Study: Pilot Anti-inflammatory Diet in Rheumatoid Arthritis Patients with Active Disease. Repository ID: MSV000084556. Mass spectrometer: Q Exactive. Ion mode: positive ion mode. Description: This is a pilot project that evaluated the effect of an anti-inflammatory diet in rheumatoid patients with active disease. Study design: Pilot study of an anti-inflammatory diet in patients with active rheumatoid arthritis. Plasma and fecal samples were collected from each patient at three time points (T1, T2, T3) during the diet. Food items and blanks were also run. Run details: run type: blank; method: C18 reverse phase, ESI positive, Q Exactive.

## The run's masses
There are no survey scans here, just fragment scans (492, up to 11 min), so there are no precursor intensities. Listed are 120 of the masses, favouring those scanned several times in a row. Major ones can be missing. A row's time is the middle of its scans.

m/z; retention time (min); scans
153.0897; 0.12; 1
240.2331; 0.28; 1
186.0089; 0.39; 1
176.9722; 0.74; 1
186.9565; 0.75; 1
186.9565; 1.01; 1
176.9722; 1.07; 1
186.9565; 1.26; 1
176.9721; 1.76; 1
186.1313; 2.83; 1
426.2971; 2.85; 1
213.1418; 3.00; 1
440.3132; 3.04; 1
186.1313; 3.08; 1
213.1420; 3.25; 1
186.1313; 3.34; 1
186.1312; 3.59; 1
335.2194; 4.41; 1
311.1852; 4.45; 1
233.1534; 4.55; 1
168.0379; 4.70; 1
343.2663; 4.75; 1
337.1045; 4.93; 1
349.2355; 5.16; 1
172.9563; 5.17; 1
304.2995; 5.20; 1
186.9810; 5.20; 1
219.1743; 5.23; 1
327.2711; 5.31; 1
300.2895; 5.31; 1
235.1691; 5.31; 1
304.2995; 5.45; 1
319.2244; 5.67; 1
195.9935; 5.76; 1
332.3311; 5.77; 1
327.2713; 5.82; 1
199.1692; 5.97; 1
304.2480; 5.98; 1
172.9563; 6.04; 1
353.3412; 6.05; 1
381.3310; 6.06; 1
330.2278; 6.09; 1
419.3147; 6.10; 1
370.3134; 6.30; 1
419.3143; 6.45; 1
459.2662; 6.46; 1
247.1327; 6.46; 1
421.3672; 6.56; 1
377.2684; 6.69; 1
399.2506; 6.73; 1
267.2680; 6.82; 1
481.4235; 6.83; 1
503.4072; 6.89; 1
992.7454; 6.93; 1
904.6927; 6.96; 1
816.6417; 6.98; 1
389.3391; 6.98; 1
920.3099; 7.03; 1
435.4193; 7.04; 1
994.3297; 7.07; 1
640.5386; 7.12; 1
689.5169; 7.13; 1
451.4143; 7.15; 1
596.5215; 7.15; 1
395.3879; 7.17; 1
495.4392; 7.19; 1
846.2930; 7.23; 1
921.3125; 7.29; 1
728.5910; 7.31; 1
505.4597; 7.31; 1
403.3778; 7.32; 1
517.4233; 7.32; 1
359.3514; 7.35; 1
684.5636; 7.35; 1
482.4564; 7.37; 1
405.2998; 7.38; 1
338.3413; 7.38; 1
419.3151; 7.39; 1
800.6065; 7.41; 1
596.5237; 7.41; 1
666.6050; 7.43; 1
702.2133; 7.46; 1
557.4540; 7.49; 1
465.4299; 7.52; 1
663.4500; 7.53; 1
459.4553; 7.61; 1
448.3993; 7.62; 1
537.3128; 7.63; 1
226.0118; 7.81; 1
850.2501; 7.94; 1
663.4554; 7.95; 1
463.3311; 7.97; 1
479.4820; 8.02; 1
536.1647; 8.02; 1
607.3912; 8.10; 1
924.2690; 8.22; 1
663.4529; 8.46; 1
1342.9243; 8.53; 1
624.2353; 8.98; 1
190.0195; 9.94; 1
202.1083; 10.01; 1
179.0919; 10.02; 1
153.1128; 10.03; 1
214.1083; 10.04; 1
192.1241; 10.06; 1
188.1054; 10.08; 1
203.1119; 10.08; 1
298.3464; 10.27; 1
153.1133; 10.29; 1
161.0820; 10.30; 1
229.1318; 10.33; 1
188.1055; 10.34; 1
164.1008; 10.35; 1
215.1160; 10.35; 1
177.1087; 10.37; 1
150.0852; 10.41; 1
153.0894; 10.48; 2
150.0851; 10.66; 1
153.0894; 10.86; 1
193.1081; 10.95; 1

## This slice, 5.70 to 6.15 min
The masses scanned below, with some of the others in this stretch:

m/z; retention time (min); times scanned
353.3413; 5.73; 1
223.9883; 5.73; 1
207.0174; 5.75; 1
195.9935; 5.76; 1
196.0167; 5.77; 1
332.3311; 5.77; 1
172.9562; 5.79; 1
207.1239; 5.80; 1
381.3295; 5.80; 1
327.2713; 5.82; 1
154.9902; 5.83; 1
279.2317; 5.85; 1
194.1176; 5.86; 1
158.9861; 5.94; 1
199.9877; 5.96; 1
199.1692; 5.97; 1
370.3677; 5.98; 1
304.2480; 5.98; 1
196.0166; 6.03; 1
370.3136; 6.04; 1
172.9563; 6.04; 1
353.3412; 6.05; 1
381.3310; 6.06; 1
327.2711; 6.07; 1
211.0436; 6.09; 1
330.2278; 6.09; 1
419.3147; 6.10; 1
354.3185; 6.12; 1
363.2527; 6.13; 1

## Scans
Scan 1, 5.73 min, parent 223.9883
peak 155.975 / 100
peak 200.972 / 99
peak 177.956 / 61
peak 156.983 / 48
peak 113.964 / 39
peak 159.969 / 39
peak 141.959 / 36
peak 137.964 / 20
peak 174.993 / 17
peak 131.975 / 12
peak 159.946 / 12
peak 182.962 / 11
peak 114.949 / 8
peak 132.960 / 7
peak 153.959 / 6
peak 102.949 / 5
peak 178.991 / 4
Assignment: Likely inorganic or metal-containing ion. Confidence 0.80.

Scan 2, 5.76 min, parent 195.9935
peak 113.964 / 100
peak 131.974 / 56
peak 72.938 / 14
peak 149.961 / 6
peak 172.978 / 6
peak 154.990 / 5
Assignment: Likely inorganic or metal-containing ion. Confidence 0.80.

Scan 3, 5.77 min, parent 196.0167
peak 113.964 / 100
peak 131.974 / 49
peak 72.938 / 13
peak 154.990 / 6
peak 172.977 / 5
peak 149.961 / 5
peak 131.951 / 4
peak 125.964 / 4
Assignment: Likely inorganic or metal-containing ion. Confidence 0.80.

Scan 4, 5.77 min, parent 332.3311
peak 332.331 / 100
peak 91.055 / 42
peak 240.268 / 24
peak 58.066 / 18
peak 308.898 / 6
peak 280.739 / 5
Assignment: [M]+ of C23H42N: Benzyl-dimethyl-tetradecylammonium, CCCCCCCCCCCCCC[N+](C)(C)Cc1ccccc1, or an isomer much like it. Confidence 0.95. Class: Benzene and substituted derivatives.
Peak assignments:
332.331 C23H42N+ precursor
240.268 C16H34N+ loss of C7H8
91.055 C7H7+
58.066 C3H8N+

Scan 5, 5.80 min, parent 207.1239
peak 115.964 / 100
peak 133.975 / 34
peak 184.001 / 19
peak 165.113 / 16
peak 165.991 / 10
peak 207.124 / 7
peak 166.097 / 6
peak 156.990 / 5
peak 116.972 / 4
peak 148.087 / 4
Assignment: The ion is C10H15N4O+. Another ion of the same compound would help confirm this. Some main peaks are unassigned, so the spectrum may be mixed.

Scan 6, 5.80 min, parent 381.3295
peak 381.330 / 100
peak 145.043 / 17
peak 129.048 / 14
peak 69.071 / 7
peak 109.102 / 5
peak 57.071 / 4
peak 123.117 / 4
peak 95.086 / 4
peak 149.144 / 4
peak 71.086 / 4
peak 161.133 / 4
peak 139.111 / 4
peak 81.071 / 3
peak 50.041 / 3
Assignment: Low-mass fragments fit 161.133 C12H17+, 123.117 C9H15+, 109.102 C8H13+, 95.086 C7H11+, 81.071 C6H9+, 71.086 C5H11+, 69.071 C5H9+. No confident formula. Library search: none.

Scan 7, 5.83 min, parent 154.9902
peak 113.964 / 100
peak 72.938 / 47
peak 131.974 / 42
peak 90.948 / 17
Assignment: Likely inorganic or metal-containing ion. Confidence 0.80.

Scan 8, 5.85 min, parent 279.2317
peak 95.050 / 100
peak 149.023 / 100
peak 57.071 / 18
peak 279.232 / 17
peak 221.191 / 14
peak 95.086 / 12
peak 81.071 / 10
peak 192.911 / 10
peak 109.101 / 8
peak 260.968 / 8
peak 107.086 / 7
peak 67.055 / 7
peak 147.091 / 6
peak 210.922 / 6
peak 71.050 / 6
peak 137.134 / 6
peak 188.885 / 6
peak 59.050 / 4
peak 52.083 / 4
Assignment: The ion is C18H31O2+. Confidence 0.92.
Peak assignments:
279.232 C18H31O2+ precursor
221.191 C15H25O+ loss of C3H6O
137.134 C10H17+
109.101 C8H13+
107.086 C8H11+
95.086 C7H11+
95.050 C6H7O+
81.071 C6H9+
71.050 C4H7O+
67.055 C5H7+
59.050 C3H7O+
57.071 C4H9+

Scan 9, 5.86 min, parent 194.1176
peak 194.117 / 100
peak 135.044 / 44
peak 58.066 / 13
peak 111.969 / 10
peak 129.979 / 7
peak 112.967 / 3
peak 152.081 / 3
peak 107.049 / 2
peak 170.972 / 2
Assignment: The ion is C11H16NO2+. A better scan would help confirm this. Confidence 0.97.
Peak assignments:
194.117 C11H16NO2+ precursor
135.044 C8H7O2+ loss of C3H9N
107.049 C7H7O+ loss of C4H9NO
58.066 C3H8N+
Possible structures for C11H16NO2 [M]+ (probability):
(4-carboxyphenyl)methyl-trimethylazanium, C[N+](C)(C)Cc1ccc(C(=O)O)cc1 47%
something else 53%

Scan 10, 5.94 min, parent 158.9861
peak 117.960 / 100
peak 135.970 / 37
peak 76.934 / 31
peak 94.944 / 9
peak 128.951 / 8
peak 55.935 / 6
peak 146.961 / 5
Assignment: Likely inorganic or metal-containing ion. Confidence 0.80.

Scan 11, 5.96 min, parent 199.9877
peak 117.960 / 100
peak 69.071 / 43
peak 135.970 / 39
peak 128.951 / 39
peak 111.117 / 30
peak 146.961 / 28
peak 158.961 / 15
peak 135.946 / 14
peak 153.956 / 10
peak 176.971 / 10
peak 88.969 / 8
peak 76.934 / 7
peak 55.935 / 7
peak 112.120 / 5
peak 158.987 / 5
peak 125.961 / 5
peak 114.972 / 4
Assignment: Likely inorganic or metal-containing ion. Confidence 0.80.

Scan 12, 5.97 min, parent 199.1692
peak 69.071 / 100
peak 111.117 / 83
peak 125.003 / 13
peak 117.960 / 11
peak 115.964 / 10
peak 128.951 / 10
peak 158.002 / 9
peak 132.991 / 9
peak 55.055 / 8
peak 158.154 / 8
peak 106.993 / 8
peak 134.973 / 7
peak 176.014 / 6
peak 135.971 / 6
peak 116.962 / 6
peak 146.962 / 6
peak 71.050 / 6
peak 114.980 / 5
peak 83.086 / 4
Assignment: The ion is C12H23O2+. Confidence 0.95.
Peak assignments:
111.117 C8H15+ loss of C4H8O2
83.086 C6H11+
71.050 C4H7O+
69.071 C5H9+
55.055 C4H7+

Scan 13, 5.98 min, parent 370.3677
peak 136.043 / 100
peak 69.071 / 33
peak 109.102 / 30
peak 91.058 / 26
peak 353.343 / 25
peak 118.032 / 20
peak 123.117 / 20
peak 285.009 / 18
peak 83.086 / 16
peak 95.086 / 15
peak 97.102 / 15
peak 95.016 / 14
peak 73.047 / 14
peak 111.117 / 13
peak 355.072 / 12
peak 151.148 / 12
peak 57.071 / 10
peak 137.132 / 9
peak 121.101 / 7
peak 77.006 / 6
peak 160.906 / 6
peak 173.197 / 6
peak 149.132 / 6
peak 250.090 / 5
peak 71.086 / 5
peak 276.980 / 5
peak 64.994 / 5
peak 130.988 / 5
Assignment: Best ion formula, uncertain: C23H48NO2+.

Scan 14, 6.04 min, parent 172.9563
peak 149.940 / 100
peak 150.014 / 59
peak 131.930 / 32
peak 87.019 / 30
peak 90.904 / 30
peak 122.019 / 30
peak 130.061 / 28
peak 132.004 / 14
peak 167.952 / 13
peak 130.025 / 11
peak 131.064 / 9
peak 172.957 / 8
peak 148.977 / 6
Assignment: Likely iron adduct ion: FeC4H6N2Cl+. Confidence 0.88.

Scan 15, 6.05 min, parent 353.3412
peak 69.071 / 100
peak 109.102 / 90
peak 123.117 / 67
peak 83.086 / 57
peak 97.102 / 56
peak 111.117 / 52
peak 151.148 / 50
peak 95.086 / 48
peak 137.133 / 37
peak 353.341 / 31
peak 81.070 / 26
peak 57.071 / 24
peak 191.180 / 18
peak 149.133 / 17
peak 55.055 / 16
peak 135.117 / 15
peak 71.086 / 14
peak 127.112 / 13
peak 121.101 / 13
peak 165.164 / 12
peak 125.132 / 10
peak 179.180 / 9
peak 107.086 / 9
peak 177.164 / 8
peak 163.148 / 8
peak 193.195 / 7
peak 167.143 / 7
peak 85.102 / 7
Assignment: Level 3: related to FA 22:1, with +CH2 (+14.0157 Da). Ion C23H45O2+, neutral C23H44O2. Most simply one more CH2 (methylated form or homolog), position undetermined.
Peak assignments:
353.341 C23H45O2+ precursor
191.180 C14H23+
179.180 C13H23+
177.164 C13H21+
165.164 C12H21+
163.148 C12H19+
151.148 C11H19+
149.133 C11H17+
137.133 C10H17+
135.117 C10H15+
127.112 C8H15O+
125.132 C9H17+
123.117 C9H15+
121.101 C9H13+
111.117 C8H15+
109.102 C8H13+
107.086 C8H11+
97.102 C7H13+
95.086 C7H11+
85.102 C6H13+
83.086 C6H11+
81.070 C6H9+
71.086 C5H11+
69.071 C5H9+
57.071 C4H9+
55.055 C4H7+

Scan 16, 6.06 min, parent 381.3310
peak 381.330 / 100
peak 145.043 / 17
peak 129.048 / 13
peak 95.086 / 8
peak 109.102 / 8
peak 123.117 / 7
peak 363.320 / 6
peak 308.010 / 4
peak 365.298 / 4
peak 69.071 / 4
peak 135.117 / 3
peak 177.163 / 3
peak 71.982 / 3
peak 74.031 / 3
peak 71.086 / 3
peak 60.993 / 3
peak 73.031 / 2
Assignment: Low-mass fragments fit 135.117 C10H15+, 123.117 C9H15+, 109.102 C8H13+, 95.086 C7H11+, 71.086 C5H11+, 69.071 C5H9+. No confident formula. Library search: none.

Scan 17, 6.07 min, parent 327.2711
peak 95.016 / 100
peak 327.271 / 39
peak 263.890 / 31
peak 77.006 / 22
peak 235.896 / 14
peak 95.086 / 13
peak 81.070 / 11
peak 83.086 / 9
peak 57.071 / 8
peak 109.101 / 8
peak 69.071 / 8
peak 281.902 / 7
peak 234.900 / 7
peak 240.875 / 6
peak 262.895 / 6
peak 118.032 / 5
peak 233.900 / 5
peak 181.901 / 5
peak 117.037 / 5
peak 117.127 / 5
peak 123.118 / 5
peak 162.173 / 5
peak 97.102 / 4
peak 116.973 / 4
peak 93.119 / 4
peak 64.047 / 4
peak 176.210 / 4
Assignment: Low-mass fragments fit 109.101 C8H13+, 95.086 C7H11+, 83.086 C6H11+, 81.070 C6H9+, 69.071 C5H9+. No confident formula. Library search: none.

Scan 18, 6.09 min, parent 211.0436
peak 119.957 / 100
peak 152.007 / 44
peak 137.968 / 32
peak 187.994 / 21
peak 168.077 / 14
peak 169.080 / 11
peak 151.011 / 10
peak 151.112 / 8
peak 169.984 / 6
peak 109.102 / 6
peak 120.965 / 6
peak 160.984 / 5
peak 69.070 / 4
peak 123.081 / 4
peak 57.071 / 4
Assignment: No confident formula. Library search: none.

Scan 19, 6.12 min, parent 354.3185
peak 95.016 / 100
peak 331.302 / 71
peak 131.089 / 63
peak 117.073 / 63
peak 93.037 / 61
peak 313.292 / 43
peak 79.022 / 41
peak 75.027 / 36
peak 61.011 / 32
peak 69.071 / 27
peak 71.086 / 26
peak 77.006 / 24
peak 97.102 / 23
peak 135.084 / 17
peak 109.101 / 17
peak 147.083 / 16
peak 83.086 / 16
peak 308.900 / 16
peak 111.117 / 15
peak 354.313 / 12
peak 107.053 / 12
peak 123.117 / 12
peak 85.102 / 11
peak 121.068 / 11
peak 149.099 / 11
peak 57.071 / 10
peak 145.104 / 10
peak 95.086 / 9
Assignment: Low-mass fragments fit 123.117 C9H15+, 111.117 C8H15+, 109.101 C8H13+, 97.102 C7H13+, 95.086 C7H11+, 85.102 C6H13+, 83.086 C6H11+, 71.086 C5H11+, 69.071 C5H9+, 57.071 C4H9+. No confident formula. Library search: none.

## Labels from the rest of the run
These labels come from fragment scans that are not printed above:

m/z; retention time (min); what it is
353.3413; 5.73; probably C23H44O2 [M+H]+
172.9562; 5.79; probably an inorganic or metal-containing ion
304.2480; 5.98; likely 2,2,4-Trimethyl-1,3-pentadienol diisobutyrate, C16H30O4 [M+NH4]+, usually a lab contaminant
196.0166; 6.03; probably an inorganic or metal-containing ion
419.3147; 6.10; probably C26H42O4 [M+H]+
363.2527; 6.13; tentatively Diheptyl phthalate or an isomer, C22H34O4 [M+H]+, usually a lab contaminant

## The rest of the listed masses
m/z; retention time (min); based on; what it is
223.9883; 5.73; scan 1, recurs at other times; probably an inorganic or metal-containing ion (perhaps background, or a peak's tail)
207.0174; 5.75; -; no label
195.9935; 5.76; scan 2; probably an inorganic or metal-containing ion
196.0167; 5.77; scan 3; probably an inorganic or metal-containing ion
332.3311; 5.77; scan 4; Benzyl-dimethyl-tetradecylammonium or an isomer, C23H42N [M]+, usually a lab contaminant
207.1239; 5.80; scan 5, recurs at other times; probably C10H15N4O+ (the spectrum may be mixed) (perhaps background, or a peak's tail)
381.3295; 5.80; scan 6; no label
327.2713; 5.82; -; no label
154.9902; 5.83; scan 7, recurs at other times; probably an inorganic or metal-containing ion (perhaps background, or a peak's tail)
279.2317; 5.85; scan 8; C18H31O2+
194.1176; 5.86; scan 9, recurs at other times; probably C11H16NO2+ (perhaps background, or a peak's tail)
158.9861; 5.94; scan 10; probably an inorganic or metal-containing ion
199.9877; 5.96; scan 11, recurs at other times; probably an inorganic or metal-containing ion (perhaps background, or a peak's tail)
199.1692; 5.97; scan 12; C12H23O2+
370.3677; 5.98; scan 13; tentatively C23H48NO2+
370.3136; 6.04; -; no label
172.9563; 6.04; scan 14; probably an iron adduct ion
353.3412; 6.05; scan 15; C23H45O2+
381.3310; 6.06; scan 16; no label
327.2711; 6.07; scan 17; no label
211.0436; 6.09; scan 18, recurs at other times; no label (perhaps background, or a peak's tail)
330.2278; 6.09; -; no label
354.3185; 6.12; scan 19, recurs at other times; no label (perhaps background, or a peak's tail)